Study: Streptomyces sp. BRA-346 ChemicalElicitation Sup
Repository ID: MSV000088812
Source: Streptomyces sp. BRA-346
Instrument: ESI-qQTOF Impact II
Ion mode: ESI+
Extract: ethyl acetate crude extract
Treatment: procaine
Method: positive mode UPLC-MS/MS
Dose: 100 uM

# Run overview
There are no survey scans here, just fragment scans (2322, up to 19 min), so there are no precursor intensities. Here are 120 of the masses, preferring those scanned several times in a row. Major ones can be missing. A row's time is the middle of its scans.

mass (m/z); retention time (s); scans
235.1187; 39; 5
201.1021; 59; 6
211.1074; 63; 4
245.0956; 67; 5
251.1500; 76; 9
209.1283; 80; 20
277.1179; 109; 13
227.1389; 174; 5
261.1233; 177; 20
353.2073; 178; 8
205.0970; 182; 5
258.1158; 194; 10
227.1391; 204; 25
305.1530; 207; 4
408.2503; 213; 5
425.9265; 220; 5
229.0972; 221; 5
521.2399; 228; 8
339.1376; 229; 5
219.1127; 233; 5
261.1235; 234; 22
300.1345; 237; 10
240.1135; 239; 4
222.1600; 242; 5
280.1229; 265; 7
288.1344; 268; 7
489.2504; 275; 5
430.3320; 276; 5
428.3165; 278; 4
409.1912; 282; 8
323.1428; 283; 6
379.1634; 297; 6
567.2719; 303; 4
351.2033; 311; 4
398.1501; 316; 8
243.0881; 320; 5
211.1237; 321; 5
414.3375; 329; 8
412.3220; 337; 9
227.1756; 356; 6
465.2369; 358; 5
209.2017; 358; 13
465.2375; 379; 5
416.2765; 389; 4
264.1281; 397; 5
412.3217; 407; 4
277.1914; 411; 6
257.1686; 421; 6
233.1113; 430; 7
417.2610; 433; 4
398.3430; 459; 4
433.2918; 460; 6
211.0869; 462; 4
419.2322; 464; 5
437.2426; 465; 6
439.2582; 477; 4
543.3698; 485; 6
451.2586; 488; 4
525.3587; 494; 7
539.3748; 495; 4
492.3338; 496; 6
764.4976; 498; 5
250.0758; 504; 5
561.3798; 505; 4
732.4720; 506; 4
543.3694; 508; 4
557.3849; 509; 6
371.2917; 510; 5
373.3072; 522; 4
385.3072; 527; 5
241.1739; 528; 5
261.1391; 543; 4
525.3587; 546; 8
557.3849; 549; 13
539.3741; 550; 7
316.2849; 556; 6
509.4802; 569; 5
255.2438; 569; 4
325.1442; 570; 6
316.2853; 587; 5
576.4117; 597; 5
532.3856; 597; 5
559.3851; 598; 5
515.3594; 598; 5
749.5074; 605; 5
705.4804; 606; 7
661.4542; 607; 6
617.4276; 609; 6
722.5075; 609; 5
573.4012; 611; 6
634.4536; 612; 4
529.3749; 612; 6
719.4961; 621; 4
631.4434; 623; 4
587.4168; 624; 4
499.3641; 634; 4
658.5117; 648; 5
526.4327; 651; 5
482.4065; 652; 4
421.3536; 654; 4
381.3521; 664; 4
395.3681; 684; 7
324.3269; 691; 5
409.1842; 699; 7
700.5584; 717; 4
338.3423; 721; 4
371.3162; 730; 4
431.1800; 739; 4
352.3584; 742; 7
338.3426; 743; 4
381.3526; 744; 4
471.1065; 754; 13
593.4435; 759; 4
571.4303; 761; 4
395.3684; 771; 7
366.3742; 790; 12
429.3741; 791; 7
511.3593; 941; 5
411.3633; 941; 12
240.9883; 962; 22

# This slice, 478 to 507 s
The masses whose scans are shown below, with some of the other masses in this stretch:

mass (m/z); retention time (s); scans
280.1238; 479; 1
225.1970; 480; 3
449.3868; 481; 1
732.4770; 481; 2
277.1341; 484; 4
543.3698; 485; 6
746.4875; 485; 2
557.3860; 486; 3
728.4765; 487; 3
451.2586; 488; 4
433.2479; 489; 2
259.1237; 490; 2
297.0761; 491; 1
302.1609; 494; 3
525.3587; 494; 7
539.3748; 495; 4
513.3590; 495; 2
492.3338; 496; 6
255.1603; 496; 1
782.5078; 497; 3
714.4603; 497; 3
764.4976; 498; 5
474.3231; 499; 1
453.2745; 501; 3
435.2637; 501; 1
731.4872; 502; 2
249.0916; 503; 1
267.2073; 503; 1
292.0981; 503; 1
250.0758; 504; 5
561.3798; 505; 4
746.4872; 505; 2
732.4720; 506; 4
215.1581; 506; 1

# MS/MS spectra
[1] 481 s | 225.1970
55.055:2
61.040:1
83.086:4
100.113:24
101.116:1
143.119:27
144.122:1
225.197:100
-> C13H24N2O, seen as [M+H]+; assigned to Dicyclohexylurea, O=C(NC1CCCCC1)NC1CCCCC1. Confidence 0.96.
Annotated peaks: 225.197 C13H25N2O+ precursor; 143.119 C7H15N2O+ from *NC(=O)NC1CCCCC1; 100.113 C6H14N+ from *NC1CCCCC1; 83.086 C6H11+ from *C1CCCCC1; 55.055 C4H7+
Candidates for C13H24N2O [M+H]+, with the chance of each: Dicyclohexylurea, O=C(NC1CCCCC1)NC1CCCCC1 0.96; other 0.04

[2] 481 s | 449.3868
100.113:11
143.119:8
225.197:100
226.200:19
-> Elutes with scan 1, and together they fit one molecule, C13H24N2O, as [M+H]+ there and [2M+H]+ here. So this ion is probably C26H49N4O2+.
Annotated peaks: 225.197 C13H25N2O+; 143.119 C7H15N2O+; 100.113 C6H14N+

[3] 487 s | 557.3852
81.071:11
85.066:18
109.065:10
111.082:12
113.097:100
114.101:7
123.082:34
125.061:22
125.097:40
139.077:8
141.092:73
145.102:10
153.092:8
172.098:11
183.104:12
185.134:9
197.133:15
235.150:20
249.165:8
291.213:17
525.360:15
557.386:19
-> The ion is C34H53O6+. Confidence 0.93.
Annotated peaks: 557.386 C34H53O6+ precursor; 525.360 C33H49O5+ (loss of CH4O); 291.213 C22H27+; 249.165 C19H21+; 235.150 C18H19+; 197.133 C15H17+; 185.134 C14H17+; 183.104 C10H15O3+; 153.092 C9H13O2+; 145.102 C11H13+; 141.092 C8H13O2+; 139.077 C8H11O2+; 125.097 C8H13O+; 125.061 C7H9O2+; 123.082 C8H11O+; 113.097 C7H13O+; 111.082 C7H11O+; 109.065 C7H9O+; 85.066 C5H9O+; 81.071 C6H9+

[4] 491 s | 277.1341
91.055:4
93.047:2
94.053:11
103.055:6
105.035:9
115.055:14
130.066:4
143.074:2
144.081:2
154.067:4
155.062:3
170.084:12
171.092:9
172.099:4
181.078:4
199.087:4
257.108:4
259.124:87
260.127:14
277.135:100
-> The ion is C18H17N2O+. Confidence 1.00.
Annotated peaks: 277.135 C18H17N2O+ precursor; 259.124 C18H15N2+ (loss of H2O); 199.087 C12H11N2O+ (loss of C6H6); 181.078 C12H9N2+ (loss of C6H8O); 171.092 C11H11N2+; 170.084 C11H10N2+•; 154.067 C11H8N+; 130.066 C9H8N+; 115.055 C9H7+; 105.035 C7H5O+; 103.055 C8H7+; 94.053 C5H6N2+•; 91.055 C7H7+

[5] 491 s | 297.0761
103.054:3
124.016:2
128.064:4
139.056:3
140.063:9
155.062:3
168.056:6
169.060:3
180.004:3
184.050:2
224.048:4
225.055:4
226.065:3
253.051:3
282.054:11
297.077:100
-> Likely formula C17H12O5 ([M+H]+, ion C17H13O5+). Confidence 0.96.
Annotated peaks: 297.077 C17H13O5+ precursor; 282.054 C16H10O5+•; 253.051 C15H9O4+ (loss of C2H4O); 225.055 C14H9O3+ (loss of C3H4O2); 224.048 C14H8O3+•; 140.063 C11H8+•; 124.016 C6H4O3+•; 103.054 C8H7+

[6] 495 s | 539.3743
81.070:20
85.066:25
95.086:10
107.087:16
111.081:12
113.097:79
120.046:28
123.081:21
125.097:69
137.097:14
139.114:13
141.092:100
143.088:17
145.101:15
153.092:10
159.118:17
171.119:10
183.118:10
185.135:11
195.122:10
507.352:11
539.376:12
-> The ion is C34H51O5+. Confidence 0.93.
Annotated peaks: 539.376 C34H51O5+ precursor; 507.352 C33H47O4+ (loss of CH4O); 185.135 C14H17+; 183.118 C14H15+; 171.119 C13H15+; 159.118 C12H15+; 153.092 C9H13O2+; 141.092 C8H13O2+; 137.097 C9H13O+; 125.097 C8H13O+; 123.081 C8H11O+; 113.097 C7H13O+; 111.081 C7H11O+; 107.087 C8H11+; 95.086 C7H11+; 85.066 C5H9O+; 81.070 C6H9+

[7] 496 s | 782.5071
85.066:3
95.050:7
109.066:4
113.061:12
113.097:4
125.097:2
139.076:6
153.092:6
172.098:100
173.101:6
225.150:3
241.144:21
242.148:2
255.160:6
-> Low-mass fragments fit 172.098 C8H14NO3+, 153.092 C9H13O2+, 139.076 C8H11O2+, 113.061 C6H9O2+, 95.050 C6H7O+.

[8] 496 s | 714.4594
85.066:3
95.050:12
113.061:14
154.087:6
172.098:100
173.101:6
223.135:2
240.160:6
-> Tentative formulas, best first: C41H64NO9+, score 0.72. The first would be C41H63NO9 as [M+H]+. Under C41H64NO9+: assigned product ions: 240.160 C13H22NO3+, 172.098 C8H14NO3+, 154.087 C8H12NO2+, 113.061 C6H9O2+, 95.050 C6H7O+.

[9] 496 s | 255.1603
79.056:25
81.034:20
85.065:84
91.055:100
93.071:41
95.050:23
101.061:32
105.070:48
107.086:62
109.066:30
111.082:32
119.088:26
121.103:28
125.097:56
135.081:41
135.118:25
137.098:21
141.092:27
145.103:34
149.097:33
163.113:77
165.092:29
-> Likely formula C14H22O4 ([M+H]+, ion C14H23O4+). Confidence 0.77.
Annotated peaks: 165.092 C10H13O2+ (loss of C4H10O2); 163.113 C11H15O+ (loss of C3H8O3); 149.097 C10H13O+; 145.103 C11H13+; 141.092 C8H13O2+; 137.098 C9H13O+; 135.118 C10H15+; 135.081 C9H11O+; 125.097 C8H13O+; 121.103 C9H13+; 111.082 C7H11O+; 109.066 C7H9O+; 107.086 C8H11+; 105.070 C8H9+; 101.061 C5H9O2+; 95.050 C6H7O+; 93.071 C7H9+; 91.055 C7H7+; 85.065 C5H9O+; 81.034 C5H5O+

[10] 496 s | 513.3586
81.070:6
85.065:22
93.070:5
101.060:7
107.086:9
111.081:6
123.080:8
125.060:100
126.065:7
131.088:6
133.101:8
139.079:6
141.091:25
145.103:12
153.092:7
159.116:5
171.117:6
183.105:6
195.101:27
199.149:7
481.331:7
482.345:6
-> The ion is C32H49O5+. Confidence 0.99.
Annotated peaks: 199.149 C15H19+; 153.092 C9H13O2+; 145.103 C11H13+; 141.091 C8H13O2+; 133.101 C10H13+; 125.060 C7H9O2+; 123.080 C8H11O+; 111.081 C7H11O+; 107.086 C8H11+; 101.060 C5H9O2+; 93.070 C7H9+; 85.065 C5H9O+; 81.070 C6H9+

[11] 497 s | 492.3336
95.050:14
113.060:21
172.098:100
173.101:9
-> Tentative formulas, best first: C28H46NO6+, score 0.70. Under C28H46NO6+: assigned product ions: 172.098 C8H14NO3+, 113.060 C6H9O2+, 95.050 C6H7O+.

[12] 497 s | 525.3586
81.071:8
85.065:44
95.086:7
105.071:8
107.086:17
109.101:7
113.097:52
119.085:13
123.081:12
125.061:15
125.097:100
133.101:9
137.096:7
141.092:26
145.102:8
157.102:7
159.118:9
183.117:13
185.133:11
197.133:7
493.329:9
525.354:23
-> Tentative formulas, best first: C33H49O5+, score 0.86. Under C33H49O5+: peaks explained: 197.133 C15H17+, 185.133 C14H17+, 183.117 C14H15+, 159.118 C12H15+, 157.102 C12H13+, 145.102 C11H13+, 141.092 C8H13O2+, 133.101 C10H13+, 125.097 C8H13O+, 125.061 C7H9O2+, 123.081 C8H11O+, 113.097 C7H13O+, 109.101 C8H13+, 107.086 C8H11+, 95.086 C7H11+, 85.065 C5H9O+, 81.071 C6H9+.

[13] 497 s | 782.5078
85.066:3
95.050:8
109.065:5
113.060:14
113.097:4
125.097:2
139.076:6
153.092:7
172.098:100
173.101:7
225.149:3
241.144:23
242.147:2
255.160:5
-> Low-mass fragments fit 172.098 C8H14NO3+, 139.076 C8H11O2+, 113.060 C6H9O2+, 109.065 C7H9O+, 95.050 C6H7O+.

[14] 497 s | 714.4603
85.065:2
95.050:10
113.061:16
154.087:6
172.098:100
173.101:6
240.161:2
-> Low-mass fragments fit 172.098 C8H14NO3+, 154.087 C8H12NO2+, 113.061 C6H9O2+, 95.050 C6H7O+. Tentative formulas, best first: C41H64NO9+, score 0.27.

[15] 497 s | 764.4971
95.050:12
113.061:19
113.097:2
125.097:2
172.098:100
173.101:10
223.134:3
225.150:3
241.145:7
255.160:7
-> Low-mass fragments fit 172.098 C8H14NO3+, 113.061 C6H9O2+, 95.050 C6H7O+.

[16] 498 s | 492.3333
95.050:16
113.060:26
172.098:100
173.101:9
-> Tentative formulas, best first: C28H46NO6+, score 0.81. Under C28H46NO6+: fragments: 172.098 C8H14NO3+, 113.060 C6H9O2+, 95.050 C6H7O+.

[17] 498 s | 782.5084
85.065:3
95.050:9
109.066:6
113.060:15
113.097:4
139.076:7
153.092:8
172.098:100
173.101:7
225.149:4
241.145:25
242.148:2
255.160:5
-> Low-mass fragments fit 172.098 C8H14NO3+, 139.076 C8H11O2+, 113.060 C6H9O2+, 109.066 C7H9O+, 95.050 C6H7O+.

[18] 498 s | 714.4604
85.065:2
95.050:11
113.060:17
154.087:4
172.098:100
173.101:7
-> Low-mass fragments fit 172.098 C8H14NO3+, 113.060 C6H9O2+, 95.050 C6H7O+. Tentative formulas, best first: C41H64NO9+, score 0.24.

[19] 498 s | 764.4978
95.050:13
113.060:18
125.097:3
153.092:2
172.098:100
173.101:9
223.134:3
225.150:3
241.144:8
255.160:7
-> Low-mass fragments fit 172.098 C8H14NO3+, 113.060 C6H9O2+, 95.050 C6H7O+.

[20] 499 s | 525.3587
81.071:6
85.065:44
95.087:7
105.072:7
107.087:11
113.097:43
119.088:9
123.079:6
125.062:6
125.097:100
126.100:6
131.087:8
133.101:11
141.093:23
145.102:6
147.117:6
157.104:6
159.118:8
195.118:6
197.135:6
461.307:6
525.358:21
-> Ion formula probably C33H49O5+. This ion alone may not settle the call. Confidence 0.88.
Annotated peaks: 525.358 C33H49O5+ precursor; 461.307 C31H41O3+; 197.135 C15H17+; 195.118 C15H15+; 159.118 C12H15+; 147.117 C11H15+; 145.102 C11H13+; 133.101 C10H13+; 131.087 C10H11+; 125.097 C8H13O+; 113.097 C7H13O+; 107.087 C8H11+; 95.087 C7H11+; 85.065 C5H9O+; 81.071 C6H9+

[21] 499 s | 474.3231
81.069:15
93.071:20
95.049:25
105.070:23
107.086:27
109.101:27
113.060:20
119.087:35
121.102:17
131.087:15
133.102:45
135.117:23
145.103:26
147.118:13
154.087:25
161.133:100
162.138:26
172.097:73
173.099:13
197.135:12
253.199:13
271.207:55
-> Ion formula probably C28H44NO5+. Confidence 0.59.
Annotated peaks: 271.207 C19H27O+; 172.097 C8H14NO3+; 161.133 C12H17+; 154.087 C8H12NO2+; 147.118 C11H15+; 135.117 C10H15+; 133.102 C10H13+; 131.087 C10H11+; 121.102 C9H13+; 119.087 C9H11+; 113.060 C6H9O2+; 109.101 C8H13+; 107.086 C8H11+; 105.070 C8H9+; 95.049 C6H7O+; 93.071 C7H9+; 81.069 C6H9+

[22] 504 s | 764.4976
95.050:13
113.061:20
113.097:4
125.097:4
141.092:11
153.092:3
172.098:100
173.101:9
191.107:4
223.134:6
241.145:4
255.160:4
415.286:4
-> Low-mass fragments fit 172.098 C8H14NO3+, 141.092 C8H13O2+, 113.061 C6H9O2+, 95.050 C6H7O+.

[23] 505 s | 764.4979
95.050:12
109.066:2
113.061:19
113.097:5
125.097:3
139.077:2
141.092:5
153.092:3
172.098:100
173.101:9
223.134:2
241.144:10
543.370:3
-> Low-mass fragments fit 172.098 C8H14NO3+, 113.061 C6H9O2+, 95.050 C6H7O+.

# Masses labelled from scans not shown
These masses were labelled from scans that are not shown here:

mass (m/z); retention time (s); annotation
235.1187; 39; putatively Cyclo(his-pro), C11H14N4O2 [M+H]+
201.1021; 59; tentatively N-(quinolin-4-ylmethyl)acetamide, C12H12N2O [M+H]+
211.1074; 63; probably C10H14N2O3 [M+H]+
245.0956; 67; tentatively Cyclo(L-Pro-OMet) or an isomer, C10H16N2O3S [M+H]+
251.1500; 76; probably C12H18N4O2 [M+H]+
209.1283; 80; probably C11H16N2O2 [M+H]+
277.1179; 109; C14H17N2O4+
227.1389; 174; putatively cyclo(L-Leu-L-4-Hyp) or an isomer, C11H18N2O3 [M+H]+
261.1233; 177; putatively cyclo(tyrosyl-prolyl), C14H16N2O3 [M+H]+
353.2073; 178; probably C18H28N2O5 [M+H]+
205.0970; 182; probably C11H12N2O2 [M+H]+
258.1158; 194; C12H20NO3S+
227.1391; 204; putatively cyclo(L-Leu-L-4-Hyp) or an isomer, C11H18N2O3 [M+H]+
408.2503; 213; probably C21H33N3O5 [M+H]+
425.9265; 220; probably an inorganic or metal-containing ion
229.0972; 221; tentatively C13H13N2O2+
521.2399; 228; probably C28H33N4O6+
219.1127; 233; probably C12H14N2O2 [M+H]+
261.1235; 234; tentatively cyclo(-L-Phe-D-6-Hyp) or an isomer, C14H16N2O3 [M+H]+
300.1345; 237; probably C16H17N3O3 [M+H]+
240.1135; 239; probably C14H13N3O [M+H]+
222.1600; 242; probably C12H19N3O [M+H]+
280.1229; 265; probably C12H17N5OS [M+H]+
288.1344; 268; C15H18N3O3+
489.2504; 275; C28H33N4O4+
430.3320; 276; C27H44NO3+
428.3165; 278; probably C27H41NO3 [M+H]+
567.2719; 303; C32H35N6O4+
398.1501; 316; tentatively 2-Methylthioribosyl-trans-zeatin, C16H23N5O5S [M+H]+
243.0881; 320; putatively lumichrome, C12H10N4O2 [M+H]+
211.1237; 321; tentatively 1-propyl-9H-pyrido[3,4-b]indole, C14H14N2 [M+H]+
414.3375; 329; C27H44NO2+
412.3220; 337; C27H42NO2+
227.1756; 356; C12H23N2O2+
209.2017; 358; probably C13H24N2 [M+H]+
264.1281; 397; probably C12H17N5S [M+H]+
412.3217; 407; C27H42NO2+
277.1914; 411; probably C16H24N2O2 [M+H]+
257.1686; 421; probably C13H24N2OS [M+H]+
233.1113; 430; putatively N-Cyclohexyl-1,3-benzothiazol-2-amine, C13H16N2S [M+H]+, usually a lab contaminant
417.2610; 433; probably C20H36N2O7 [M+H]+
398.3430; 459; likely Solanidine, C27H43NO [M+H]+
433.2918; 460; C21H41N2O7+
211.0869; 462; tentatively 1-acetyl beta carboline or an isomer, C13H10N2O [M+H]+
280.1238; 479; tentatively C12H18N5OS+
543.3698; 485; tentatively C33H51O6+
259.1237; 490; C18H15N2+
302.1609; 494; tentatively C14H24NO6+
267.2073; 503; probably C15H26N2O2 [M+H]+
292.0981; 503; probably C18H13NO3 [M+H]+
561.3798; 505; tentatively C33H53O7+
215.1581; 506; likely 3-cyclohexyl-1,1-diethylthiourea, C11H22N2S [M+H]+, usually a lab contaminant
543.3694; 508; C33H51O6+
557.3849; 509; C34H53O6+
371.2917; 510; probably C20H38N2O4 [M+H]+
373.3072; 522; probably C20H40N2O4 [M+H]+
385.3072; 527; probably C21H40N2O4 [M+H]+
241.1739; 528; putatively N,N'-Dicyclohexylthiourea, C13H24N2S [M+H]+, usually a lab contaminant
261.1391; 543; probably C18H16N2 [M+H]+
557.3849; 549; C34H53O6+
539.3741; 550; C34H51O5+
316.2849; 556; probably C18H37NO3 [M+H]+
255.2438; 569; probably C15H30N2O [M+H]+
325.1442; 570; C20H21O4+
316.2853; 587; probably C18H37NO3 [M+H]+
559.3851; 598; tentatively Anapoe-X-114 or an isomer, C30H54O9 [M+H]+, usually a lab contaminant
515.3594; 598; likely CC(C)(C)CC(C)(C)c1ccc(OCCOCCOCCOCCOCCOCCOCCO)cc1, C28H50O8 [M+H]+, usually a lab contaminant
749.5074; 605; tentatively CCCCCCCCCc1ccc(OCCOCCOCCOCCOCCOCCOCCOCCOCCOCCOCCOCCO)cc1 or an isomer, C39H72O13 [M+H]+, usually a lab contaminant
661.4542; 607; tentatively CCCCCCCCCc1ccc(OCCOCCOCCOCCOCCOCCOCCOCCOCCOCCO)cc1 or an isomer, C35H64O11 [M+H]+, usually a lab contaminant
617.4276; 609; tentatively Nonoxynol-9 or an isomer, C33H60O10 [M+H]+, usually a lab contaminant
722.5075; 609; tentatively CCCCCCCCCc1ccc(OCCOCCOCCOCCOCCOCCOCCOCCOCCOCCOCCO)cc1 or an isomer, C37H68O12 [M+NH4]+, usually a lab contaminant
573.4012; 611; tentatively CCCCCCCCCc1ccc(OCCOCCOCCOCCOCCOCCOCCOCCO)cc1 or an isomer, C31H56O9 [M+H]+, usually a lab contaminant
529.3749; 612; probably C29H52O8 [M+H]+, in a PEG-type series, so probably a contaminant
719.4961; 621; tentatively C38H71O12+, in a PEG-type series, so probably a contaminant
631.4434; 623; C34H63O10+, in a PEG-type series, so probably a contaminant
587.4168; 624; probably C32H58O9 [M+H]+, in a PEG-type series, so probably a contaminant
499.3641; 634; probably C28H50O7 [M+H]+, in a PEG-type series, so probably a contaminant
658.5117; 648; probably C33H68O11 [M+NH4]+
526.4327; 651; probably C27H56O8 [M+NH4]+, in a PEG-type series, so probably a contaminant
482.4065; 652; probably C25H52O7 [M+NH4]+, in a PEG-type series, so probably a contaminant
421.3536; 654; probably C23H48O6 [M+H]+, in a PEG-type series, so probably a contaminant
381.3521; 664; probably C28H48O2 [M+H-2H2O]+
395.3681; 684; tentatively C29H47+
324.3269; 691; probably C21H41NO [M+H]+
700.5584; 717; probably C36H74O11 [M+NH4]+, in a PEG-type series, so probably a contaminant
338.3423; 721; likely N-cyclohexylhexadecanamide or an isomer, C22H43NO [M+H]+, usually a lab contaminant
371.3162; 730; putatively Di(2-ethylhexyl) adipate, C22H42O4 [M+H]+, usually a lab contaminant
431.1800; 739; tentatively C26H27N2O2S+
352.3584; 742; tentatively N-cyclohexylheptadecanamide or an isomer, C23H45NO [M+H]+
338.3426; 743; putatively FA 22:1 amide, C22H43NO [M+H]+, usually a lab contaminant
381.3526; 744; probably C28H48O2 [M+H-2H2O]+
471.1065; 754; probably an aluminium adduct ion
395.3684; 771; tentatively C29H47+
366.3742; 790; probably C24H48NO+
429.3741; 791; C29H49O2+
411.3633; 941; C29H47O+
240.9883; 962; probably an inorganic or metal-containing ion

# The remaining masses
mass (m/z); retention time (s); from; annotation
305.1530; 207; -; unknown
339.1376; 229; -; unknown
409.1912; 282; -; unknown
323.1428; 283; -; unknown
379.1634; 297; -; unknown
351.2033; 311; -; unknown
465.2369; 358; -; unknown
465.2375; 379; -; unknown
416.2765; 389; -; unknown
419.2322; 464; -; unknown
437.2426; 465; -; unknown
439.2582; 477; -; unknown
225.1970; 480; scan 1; Dicyclohexylurea, C13H24N2O [M+H]+, usually a lab contaminant
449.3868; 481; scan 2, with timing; probably [2M+H]+ of the molecule that gives 225.1970 (Dicyclohexylurea), usually a lab contaminant
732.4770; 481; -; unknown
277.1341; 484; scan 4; C18H17N2O+
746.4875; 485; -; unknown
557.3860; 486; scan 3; C34H53O6+
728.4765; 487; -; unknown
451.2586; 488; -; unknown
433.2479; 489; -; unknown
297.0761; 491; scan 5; probably C17H12O5 [M+H]+
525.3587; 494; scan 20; tentatively C33H49O5+
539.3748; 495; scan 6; C34H51O5+
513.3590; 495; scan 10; C32H49O5+
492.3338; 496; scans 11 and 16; unknown
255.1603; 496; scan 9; probably C14H22O4 [M+H]+
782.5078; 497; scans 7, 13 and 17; unknown
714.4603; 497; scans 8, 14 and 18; unknown
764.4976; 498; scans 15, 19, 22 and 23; unknown
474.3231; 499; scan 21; tentatively C28H44NO5+
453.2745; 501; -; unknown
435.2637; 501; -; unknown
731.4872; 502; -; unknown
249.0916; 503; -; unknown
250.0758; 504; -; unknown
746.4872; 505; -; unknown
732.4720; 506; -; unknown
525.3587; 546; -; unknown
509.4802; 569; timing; probably [2M+H]+ of the molecule that gives 255.2438 (C15H30N2O)
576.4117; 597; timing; probably [M+NH4]+ of the molecule that gives 559.3851 (tentatively Anapoe-X-114 or an isomer), usually a lab contaminant
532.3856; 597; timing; probably [M+NH4]+ of the molecule that gives 515.3594 (C28H50O8), usually a lab contaminant
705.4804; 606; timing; probably [M+H]+ of the molecule that gives 722.5075 (C37H68O12), usually a lab contaminant
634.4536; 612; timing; probably [M+NH4]+ of the molecule that gives 617.4276 (tentatively Nonoxynol-9 or an isomer), usually a lab contaminant
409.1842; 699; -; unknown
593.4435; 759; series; likely a PEG-type polymer or detergent, in a series 44.026 Da apart in neutral mass
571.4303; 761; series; likely a PEG-type polymer or detergent, in a series 44.026 Da apart in neutral mass
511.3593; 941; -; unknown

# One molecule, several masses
- At 480 s, 2 masses probably come from one molecule, Dicyclohexylurea (C13H24N2O), usually a lab contaminant: 225.1970 [M+H]+ and 449.3868 [2M+H]+.
- At 569 s, 2 masses probably come from one molecule, C15H30N2O: 255.2438 [M+H]+ and 509.4802 [2M+H]+.
- At 598 s, 2 masses probably come from one molecule, tentatively Anapoe-X-114 or an isomer (C30H54O9), usually a lab contaminant: 559.3851 [M+H]+ and 576.4117 [M+NH4]+.
- At 598 s, 2 masses probably come from one molecule, likely CC(C)(C)CC(C)(C)c1ccc(OCCOCCOCCOCCOCCOCCOCCO)cc1 (C28H50O8), usually a lab contaminant: 515.3594 [M+H]+ and 532.3856 [M+NH4]+.
- At 609 s, 2 masses probably come from one molecule, tentatively Nonoxynol-9 or an isomer (C33H60O10), usually a lab contaminant: 617.4276 [M+H]+ and 634.4536 [M+NH4]+.
- At 609 s, 2 masses probably come from one molecule, tentatively CCCCCCCCCc1ccc(OCCOCCOCCOCCOCCOCCOCCOCCOCCOCCOCCO)cc1 or an isomer (C37H68O12), usually a lab contaminant: 722.5075 [M+NH4]+ and 705.4804 [M+H]+.